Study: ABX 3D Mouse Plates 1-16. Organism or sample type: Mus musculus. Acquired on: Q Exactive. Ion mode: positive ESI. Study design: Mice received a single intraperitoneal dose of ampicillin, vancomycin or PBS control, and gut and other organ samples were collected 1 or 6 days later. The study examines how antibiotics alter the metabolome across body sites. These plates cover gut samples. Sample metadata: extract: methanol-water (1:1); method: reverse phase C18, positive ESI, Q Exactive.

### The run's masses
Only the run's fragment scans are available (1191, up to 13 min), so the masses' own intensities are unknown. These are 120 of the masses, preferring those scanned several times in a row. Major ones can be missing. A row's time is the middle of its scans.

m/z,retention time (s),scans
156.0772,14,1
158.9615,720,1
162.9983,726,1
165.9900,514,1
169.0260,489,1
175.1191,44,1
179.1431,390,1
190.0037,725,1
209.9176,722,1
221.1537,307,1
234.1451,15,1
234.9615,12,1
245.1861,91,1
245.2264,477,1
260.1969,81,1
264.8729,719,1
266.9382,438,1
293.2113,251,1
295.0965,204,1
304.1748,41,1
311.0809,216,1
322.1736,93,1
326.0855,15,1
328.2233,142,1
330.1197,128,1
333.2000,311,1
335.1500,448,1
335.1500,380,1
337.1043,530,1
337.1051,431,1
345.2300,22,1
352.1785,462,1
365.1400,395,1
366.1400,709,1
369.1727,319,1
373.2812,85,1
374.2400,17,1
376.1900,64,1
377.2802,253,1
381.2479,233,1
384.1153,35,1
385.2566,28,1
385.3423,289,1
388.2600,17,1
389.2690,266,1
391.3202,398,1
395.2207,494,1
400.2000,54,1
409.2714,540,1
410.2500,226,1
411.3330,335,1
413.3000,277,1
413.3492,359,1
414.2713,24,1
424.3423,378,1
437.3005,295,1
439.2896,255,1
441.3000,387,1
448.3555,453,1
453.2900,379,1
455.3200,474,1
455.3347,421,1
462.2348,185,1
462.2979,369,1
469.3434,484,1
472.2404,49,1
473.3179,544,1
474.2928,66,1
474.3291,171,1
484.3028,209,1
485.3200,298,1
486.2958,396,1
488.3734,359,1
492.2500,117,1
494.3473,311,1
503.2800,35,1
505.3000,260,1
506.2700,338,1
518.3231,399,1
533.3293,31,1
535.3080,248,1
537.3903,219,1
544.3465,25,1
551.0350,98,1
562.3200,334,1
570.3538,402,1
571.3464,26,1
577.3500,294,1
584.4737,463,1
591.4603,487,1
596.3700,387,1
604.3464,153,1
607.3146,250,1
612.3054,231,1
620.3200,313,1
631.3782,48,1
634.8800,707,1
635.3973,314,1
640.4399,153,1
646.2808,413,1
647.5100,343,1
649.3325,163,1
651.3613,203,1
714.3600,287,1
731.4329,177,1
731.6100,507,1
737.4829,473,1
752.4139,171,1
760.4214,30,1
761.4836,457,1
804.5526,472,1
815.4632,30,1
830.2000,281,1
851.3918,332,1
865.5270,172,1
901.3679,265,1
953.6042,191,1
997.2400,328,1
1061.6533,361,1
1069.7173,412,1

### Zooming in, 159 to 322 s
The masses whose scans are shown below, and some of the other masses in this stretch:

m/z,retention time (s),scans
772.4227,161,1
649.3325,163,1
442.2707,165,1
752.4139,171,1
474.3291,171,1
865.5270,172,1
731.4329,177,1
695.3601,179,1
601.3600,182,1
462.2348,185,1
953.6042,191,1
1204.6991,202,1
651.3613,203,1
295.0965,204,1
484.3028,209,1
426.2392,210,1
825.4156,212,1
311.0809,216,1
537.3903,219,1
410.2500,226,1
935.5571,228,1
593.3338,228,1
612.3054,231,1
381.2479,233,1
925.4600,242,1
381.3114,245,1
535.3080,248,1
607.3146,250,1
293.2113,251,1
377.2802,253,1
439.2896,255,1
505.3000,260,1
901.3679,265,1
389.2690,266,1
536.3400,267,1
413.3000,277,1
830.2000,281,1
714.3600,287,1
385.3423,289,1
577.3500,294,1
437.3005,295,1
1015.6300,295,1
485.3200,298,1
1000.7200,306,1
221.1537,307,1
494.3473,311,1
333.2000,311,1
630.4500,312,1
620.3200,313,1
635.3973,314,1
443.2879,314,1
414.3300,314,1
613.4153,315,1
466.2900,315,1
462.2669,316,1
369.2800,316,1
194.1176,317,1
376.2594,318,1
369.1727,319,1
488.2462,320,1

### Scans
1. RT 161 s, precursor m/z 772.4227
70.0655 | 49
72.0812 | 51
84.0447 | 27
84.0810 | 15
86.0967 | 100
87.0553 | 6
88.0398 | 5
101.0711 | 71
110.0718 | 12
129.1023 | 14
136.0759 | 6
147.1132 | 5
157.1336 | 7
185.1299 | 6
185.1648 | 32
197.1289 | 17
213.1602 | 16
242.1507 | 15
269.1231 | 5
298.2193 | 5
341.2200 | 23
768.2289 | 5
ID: Fragments with one fitting formula: 147.1132 C6H15N2O2+, 101.0711 C4H9N2O+, 88.0398 C3H6NO2+, 87.0553 C3H7N2O+, 86.0967 C5H12N+, 84.0810 C5H10N+, 84.0447 C4H6NO+, 72.0812 C4H10N+, 70.0655 C4H8N+. Commonly read as 86.0967 (leucine or isoleucine immonium), 84.0810 (lysine or pipecolate immonium), 84.0447 (glutamate or glutamine fragment), though other structures fit.

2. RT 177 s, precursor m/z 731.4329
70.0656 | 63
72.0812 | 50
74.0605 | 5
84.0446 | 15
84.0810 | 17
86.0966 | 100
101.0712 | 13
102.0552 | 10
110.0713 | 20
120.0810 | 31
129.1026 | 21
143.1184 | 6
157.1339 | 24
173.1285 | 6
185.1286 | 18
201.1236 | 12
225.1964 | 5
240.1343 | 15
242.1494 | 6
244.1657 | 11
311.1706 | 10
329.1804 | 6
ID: Ion formula probably C32H59N8O11+. This scan alone may not settle the call. Estimated probability 0.62.
Assigned peaks: 329.1804 C13H29O9+; 244.1657 C11H22N3O3+; 242.1494 C11H20N3O3+; 240.1343 C11H18N3O3+; 225.1964 C13H25N2O+; 201.1236 C9H17N2O3+; 185.1286 C9H17N2O2+; 173.1285 C8H17N2O2+; 157.1339 C8H17N2O+; 143.1184 C7H15N2O+; 129.1026 C6H13N2O+; 120.0810 C8H10N+; 110.0713 C5H8N3+; 102.0552 C4H8NO2+; 101.0712 C4H9N2O+; 86.0966 C5H12N+; 84.0810 C5H10N+; 84.0446 C4H6NO+; 74.0605 C3H8NO+; 72.0812 C4H10N+; 70.0656 C4H8N+

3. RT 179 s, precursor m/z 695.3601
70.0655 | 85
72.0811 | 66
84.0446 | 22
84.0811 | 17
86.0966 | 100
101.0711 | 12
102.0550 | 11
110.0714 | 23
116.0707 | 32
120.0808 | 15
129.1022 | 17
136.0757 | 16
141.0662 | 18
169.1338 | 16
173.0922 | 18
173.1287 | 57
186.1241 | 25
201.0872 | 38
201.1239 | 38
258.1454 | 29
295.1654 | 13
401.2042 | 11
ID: Fragments with one fitting formula: 173.0922 C7H13N2O3+, 141.0662 C6H9N2O2+, 120.0808 C8H10N+, 116.0707 C5H10NO2+, 110.0714 C5H8N3+, 102.0550 C4H8NO2+, 101.0711 C4H9N2O+, 86.0966 C5H12N+, 84.0811 C5H10N+, 84.0446 C4H6NO+, 72.0811 C4H10N+, 70.0655 C4H8N+. Commonly read as 120.0808 (phenylalanine immonium), 110.0714 (histidine immonium), 86.0966 (leucine or isoleucine immonium), though other structures fit.

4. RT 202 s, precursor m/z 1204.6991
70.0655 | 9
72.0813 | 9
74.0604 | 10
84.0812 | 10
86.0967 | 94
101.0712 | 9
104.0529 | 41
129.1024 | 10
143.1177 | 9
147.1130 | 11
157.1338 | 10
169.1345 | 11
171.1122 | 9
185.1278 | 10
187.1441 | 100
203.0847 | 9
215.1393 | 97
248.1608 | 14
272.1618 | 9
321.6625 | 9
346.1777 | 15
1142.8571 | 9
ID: Fragments with one fitting formula: 169.1345 C9H17N2O+, 147.1130 C6H15N2O2+, 129.1024 C6H13N2O+, 101.0712 C4H9N2O+, 86.0967 C5H12N+, 84.0812 C5H10N+, 74.0604 C3H8NO+, 72.0813 C4H10N+, 70.0655 C4H8N+. Commonly read as 86.0967 (leucine or isoleucine immonium), though other structures fit.

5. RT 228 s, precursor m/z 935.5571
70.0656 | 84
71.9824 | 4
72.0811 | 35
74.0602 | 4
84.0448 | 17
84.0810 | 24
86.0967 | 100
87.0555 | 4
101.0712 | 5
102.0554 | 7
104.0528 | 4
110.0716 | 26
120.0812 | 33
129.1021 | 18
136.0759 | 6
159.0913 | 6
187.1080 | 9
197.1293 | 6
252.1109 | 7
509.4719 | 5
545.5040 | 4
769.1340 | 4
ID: Fragments with one fitting formula: 159.0913 C10H11N2+, 136.0759 C8H10NO+, 120.0812 C8H10N+, 102.0554 C4H8NO2+, 86.0967 C5H12N+, 84.0810 C5H10N+, 84.0448 C4H6NO+, 72.0811 C4H10N+, 70.0656 C4H8N+. Commonly read as 120.0812 (phenylalanine immonium), 86.0967 (leucine or isoleucine immonium), 84.0810 (lysine or pipecolate immonium), though other structures fit.

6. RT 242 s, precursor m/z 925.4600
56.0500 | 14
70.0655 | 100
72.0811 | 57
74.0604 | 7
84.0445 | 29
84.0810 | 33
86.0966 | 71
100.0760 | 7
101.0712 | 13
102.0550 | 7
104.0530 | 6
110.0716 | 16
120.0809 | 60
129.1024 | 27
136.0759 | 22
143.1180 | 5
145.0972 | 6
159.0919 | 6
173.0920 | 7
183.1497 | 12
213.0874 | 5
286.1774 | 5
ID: Fragments with one fitting formula: 173.0920 C7H13N2O3+, 159.0919 C10H11N2+, 145.0972 C6H13N2O2+, 129.1024 C6H13N2O+, 120.0809 C8H10N+, 102.0550 C4H8NO2+, 101.0712 C4H9N2O+, 100.0760 C5H10NO+, 86.0966 C5H12N+, 84.0810 C5H10N+, 84.0445 C4H6NO+, 74.0604 C3H8NO+, 72.0811 C4H10N+, 70.0655 C4H8N+, 56.0500 C3H6N+. Commonly read as 120.0809 (phenylalanine immonium), 86.0966 (leucine or isoleucine immonium), 84.0810 (lysine or pipecolate immonium), though other structures fit.

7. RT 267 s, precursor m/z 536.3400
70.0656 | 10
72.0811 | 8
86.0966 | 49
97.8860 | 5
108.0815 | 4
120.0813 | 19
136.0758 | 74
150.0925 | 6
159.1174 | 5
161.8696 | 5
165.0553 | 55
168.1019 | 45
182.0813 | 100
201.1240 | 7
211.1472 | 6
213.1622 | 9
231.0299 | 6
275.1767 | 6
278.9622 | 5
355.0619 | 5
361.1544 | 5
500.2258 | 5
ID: Ion formula probably C33H46NO5+. Another ion of the same compound would help confirm this. Estimated probability 0.61.
Assigned peaks: 231.0299 C12H7O5+; 182.0813 C9H12NO3+; 168.1019 C9H14NO2+; 165.0553 C9H9O3+; 159.1174 C12H15+; 150.0925 C9H12NO+; 136.0758 C8H10NO+; 120.0813 C8H10N+; 108.0815 C7H10N+; 86.0966 C5H12N+; 72.0811 C4H10N+; 70.0656 C4H8N+

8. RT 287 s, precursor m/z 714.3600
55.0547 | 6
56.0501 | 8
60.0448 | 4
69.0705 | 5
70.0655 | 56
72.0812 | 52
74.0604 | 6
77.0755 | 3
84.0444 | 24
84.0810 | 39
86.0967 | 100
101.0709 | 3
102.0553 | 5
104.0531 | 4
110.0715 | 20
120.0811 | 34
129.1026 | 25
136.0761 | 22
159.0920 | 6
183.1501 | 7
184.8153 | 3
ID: Fragments with one fitting formula: 159.0920 C10H11N2+, 136.0761 C8H10NO+, 129.1026 C6H13N2O+, 120.0811 C8H10N+, 102.0553 C4H8NO2+, 86.0967 C5H12N+, 84.0810 C5H10N+, 84.0444 C4H6NO+, 74.0604 C3H8NO+, 72.0812 C4H10N+, 70.0655 C4H8N+, 56.0501 C3H6N+, 55.0547 C4H7+. Commonly read as 136.0761 (tyrosine immonium), 120.0811 (phenylalanine immonium), 86.0967 (leucine or isoleucine immonium), though other structures fit.

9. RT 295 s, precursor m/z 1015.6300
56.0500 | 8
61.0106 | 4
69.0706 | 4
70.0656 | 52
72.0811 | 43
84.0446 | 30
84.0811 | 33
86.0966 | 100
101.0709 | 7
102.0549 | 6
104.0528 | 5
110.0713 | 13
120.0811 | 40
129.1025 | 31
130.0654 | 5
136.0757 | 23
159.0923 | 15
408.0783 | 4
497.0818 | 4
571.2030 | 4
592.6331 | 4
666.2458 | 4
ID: Fragments with one fitting formula: 159.0923 C10H11N2+, 129.1025 C6H13N2O+, 120.0811 C8H10N+, 110.0713 C5H8N3+, 102.0549 C4H8NO2+, 101.0709 C4H9N2O+, 86.0966 C5H12N+, 84.0811 C5H10N+, 84.0446 C4H6NO+, 72.0811 C4H10N+, 70.0656 C4H8N+, 56.0500 C3H6N+. Commonly read as 159.0923 (tryptophan immonium), 120.0811 (phenylalanine immonium), 86.0966 (leucine or isoleucine immonium), though other structures fit.

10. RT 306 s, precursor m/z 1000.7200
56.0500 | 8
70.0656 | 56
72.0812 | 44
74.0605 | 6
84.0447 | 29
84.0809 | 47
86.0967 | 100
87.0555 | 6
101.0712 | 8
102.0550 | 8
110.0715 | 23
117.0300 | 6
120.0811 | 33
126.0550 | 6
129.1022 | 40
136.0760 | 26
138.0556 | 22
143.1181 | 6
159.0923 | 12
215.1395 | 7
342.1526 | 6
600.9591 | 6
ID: Fragments with one fitting formula: 159.0923 C10H11N2+, 138.0556 C7H8NO2+, 136.0760 C8H10NO+, 120.0811 C8H10N+, 102.0550 C4H8NO2+, 101.0712 C4H9N2O+, 87.0555 C3H7N2O+, 86.0967 C5H12N+, 84.0809 C5H10N+, 84.0447 C4H6NO+, 74.0605 C3H8NO+, 72.0812 C4H10N+, 70.0656 C4H8N+, 56.0500 C3H6N+. Commonly read as 136.0760 (tyrosine immonium), 120.0811 (phenylalanine immonium), 86.0967 (leucine or isoleucine immonium), though other structures fit.

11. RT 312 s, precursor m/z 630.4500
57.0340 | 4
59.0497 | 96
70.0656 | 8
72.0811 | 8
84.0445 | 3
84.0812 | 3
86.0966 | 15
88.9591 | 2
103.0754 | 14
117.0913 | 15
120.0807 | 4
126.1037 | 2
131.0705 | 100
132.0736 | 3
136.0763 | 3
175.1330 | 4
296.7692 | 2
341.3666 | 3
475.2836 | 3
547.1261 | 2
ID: Formula candidates: C34H65NO7P+ 0.53. The first would be C34H64NO7P as [M+H]+. Under C34H65NO7P+: peaks explained: 175.1330 C9H19O3+, 131.0705 C6H11O3+, 120.0807 C8H10N+, 117.0913 C6H13O2+, 103.0754 C5H11O2+, 86.0966 C5H12N+, 72.0811 C4H10N+, 70.0656 C4H8N+, 59.0497 C3H7O+.

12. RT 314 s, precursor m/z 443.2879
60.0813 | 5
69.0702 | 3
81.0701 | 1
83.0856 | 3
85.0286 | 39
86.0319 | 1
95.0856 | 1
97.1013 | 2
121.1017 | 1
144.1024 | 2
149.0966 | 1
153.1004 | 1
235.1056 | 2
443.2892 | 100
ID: Ion formula probably C26H39N2O4+. This scan alone may not settle the call. Estimated probability 0.86.
Assigned peaks: 443.2892 precursor; 144.1024 C7H14NO2+; 97.1013 C7H13+; 85.0286 C4H5O2+; 83.0856 C6H11+; 69.0702 C5H9+; 60.0813 C3H10N+

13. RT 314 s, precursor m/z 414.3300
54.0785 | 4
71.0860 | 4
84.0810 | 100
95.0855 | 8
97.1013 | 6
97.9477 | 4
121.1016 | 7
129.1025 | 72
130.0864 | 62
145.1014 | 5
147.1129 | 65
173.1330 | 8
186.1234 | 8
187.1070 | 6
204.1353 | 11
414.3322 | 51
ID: Fragments with one fitting formula: 173.1330 C13H17+, 147.1129 C6H15N2O2+, 145.1014 C11H13+, 129.1025 C6H13N2O+, 121.1016 C9H13+, 97.1013 C7H13+, 95.0855 C7H11+, 84.0810 C5H10N+. Commonly read as 84.0810 (lysine or pipecolate immonium), though other structures fit.

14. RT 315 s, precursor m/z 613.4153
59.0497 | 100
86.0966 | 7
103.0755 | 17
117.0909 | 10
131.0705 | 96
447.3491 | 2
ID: Ion formula probably C30H61O12+. Another ion of the same compound would help confirm this. Estimated probability 0.79.
Assigned peaks: 131.0705 C6H11O3+; 117.0909 C6H13O2+; 103.0755 C5H11O2+; 59.0497 C3H7O+

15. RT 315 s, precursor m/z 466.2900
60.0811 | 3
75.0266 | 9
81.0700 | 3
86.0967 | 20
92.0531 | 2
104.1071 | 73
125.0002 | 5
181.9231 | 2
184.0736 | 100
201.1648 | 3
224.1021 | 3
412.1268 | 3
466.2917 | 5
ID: Ion C22H45NO7P+, likely [M+H]+ of C22H44NO7P; structure open. Estimated probability 0.92. Likely class: Glycerophospholipids.
Assigned peaks: 466.2917 precursor; 184.0736 C5H15NO4P+; 125.0002 C2H6O4P+; 104.1071 C5H14NO+; 86.0967 C5H12N+

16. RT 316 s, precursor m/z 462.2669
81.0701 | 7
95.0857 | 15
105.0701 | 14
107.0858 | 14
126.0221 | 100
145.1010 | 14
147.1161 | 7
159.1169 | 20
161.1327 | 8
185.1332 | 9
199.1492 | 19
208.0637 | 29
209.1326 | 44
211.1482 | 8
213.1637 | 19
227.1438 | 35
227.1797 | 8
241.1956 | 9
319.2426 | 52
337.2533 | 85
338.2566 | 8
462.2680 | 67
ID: Ion formula probably C26H40NO4S+. Estimated probability 0.64.
Assigned peaks: 462.2680 precursor; 337.2533 C24H33O+; 319.2426 C24H31+; 241.1956 C18H25+; 227.1797 C17H23+; 227.1438 C16H19O+; 213.1637 C16H21+; 211.1482 C16H19+; 209.1326 C16H17+; 208.0637 C7H14NO4S+; 199.1492 C15H19+; 185.1332 C14H17+; 161.1327 C12H17+; 159.1169 C12H15+; 147.1161 C11H15+; 145.1010 C11H13+; 126.0221 C2H8NO3S+; 107.0858 C8H11+; 105.0701 C8H9+; 95.0857 C7H11+; 81.0701 C6H9+

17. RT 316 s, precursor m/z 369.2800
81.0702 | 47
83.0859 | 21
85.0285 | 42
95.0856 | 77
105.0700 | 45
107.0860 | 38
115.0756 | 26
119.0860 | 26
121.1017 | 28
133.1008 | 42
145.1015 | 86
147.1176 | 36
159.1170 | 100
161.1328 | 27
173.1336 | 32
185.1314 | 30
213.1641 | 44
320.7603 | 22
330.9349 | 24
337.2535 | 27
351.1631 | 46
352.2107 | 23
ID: Ion C25H37O2+, likely [M+H-2H2O]+ of C25H40O4; structure open. Estimated probability 0.70.
Assigned peaks: 337.2535 C24H33O+ loss of CH4O; 213.1641 C16H21+; 173.1336 C13H17+; 161.1328 C12H17+; 159.1170 C12H15+; 147.1176 C11H15+; 145.1015 C11H13+; 133.1008 C10H13+; 121.1017 C9H13+; 119.0860 C9H11+; 115.0756 C6H11O2+; 107.0860 C8H11+; 105.0700 C8H9+; 95.0856 C7H11+; 85.0285 C4H5O2+; 83.0859 C6H11+; 81.0702 C6H9+

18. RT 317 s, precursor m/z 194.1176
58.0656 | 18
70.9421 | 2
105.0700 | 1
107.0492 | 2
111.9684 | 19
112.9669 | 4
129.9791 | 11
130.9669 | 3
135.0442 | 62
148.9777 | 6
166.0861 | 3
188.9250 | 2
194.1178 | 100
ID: Ion C11H16NO2+, likely [M]+ of C11H16NO2; structure open. Estimated probability 0.73.
Assigned peaks: 194.1178 precursor; 166.0861 C9H12NO2+ loss of C2H4; 135.0442 C8H7O2+ loss of C3H9N; 58.0656 C3H8N+
Ranked candidates for C11H16NO2 [M]+: (4-carboxyphenyl)methyl-trimethylazanium, C[N+](C)(C)Cc1ccc(C(=O)O)cc1 0.51; not listed 0.49

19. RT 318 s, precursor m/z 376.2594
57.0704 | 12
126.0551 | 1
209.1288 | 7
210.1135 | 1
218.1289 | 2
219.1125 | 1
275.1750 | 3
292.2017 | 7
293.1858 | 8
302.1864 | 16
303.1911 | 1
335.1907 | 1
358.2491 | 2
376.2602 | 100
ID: [M+H]+ of C21H33N3O3, probably CC(C)(C)C(=O)Nc1cc(NC(=O)C(C)(C)C)cc(NC(=O)C(C)(C)C)c1. Estimated probability 0.76. Likely class: Benzene and substituted derivatives.
Assigned peaks: 376.2602 precursor; 358.2491 C21H32N3O2+ loss of H2O; 302.1864 C17H24N3O2+ loss of C4H10O; 293.1858 C16H25N2O3+ loss of C5H9N; 292.2017 C16H26N3O2+ loss of C5H8O; 275.1750 C16H23N2O2+; 218.1289 C12H16N3O+; 210.1135 C11H16NO3+; 209.1288 C11H17N2O2+; 126.0551 C6H8NO2+; 57.0704 C4H9+
Ranked candidates for C21H33N3O3 [M+H]+: CC(C)(C)C(=O)Nc1cc(NC(=O)C(C)(C)C)cc(NC(=O)C(C)(C)C)c1 0.76; not listed 0.24

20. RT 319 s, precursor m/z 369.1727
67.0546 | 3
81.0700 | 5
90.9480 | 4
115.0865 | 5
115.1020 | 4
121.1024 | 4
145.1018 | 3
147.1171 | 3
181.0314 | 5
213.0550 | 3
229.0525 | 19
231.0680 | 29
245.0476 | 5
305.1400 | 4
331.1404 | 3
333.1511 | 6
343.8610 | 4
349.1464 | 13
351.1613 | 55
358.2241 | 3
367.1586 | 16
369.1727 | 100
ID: Reads as iron adduct ion (FeC18H33O4+). Estimated probability 0.64.

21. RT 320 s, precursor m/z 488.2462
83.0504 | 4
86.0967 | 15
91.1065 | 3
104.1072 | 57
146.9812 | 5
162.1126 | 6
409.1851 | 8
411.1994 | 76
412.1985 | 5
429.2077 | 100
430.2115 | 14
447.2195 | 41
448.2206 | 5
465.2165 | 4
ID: Fragments with one fitting formula: 104.1072 C5H14NO+, 86.0967 C5H12N+. Commonly read as 104.1072 (choline), 86.0967 (leucine or isoleucine immonium), though other structures fit.

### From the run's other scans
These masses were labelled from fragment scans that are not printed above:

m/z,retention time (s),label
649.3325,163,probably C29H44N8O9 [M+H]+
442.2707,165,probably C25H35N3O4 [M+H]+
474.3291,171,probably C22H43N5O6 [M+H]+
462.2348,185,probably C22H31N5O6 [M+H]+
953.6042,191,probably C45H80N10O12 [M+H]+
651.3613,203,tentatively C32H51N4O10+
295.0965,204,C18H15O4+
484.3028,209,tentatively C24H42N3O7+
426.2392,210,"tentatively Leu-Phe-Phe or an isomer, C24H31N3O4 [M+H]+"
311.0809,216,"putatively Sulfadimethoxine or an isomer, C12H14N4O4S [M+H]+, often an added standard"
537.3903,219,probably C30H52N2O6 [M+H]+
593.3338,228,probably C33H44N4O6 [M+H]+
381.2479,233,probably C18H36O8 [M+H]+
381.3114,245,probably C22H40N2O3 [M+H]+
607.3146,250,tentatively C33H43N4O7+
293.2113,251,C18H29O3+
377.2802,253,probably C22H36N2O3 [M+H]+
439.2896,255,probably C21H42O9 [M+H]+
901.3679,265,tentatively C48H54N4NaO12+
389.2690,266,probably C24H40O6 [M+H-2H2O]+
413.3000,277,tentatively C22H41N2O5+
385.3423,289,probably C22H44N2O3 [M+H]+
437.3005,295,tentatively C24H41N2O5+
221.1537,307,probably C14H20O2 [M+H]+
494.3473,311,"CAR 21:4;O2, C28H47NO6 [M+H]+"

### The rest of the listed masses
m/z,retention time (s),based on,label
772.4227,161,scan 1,not assigned
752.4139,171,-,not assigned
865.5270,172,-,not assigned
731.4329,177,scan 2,tentatively C32H59N8O11+
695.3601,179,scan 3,not assigned
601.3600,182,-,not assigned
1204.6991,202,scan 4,not assigned
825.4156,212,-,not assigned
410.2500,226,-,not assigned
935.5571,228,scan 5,not assigned
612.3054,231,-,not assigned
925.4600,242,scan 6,not assigned
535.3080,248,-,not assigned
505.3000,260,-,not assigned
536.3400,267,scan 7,tentatively C33H46NO5+
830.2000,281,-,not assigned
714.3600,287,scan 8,not assigned
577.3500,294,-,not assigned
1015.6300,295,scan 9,not assigned
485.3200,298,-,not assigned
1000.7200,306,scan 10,not assigned
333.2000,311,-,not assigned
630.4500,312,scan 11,not assigned
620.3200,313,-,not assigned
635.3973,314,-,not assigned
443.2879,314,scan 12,tentatively C26H39N2O4+
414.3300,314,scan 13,not assigned
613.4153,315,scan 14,tentatively C30H61O12+
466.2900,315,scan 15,probably C22H44NO7P [M+H]+
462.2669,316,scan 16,tentatively C26H40NO4S+
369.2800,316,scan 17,probably C25H40O4 [M+H-2H2O]+
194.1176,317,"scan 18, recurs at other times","probably C11H16NO2 [M]+ (perhaps background, or a peak's tail)"
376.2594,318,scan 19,"likely CC(C)(C)C(=O)Nc1cc(NC(=O)C(C)(C)C)cc(NC(=O)C(C)(C)C)c1, C21H33N3O3 [M+H]+, usually a lab contaminant"
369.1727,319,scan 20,probably an iron adduct ion
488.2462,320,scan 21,not assigned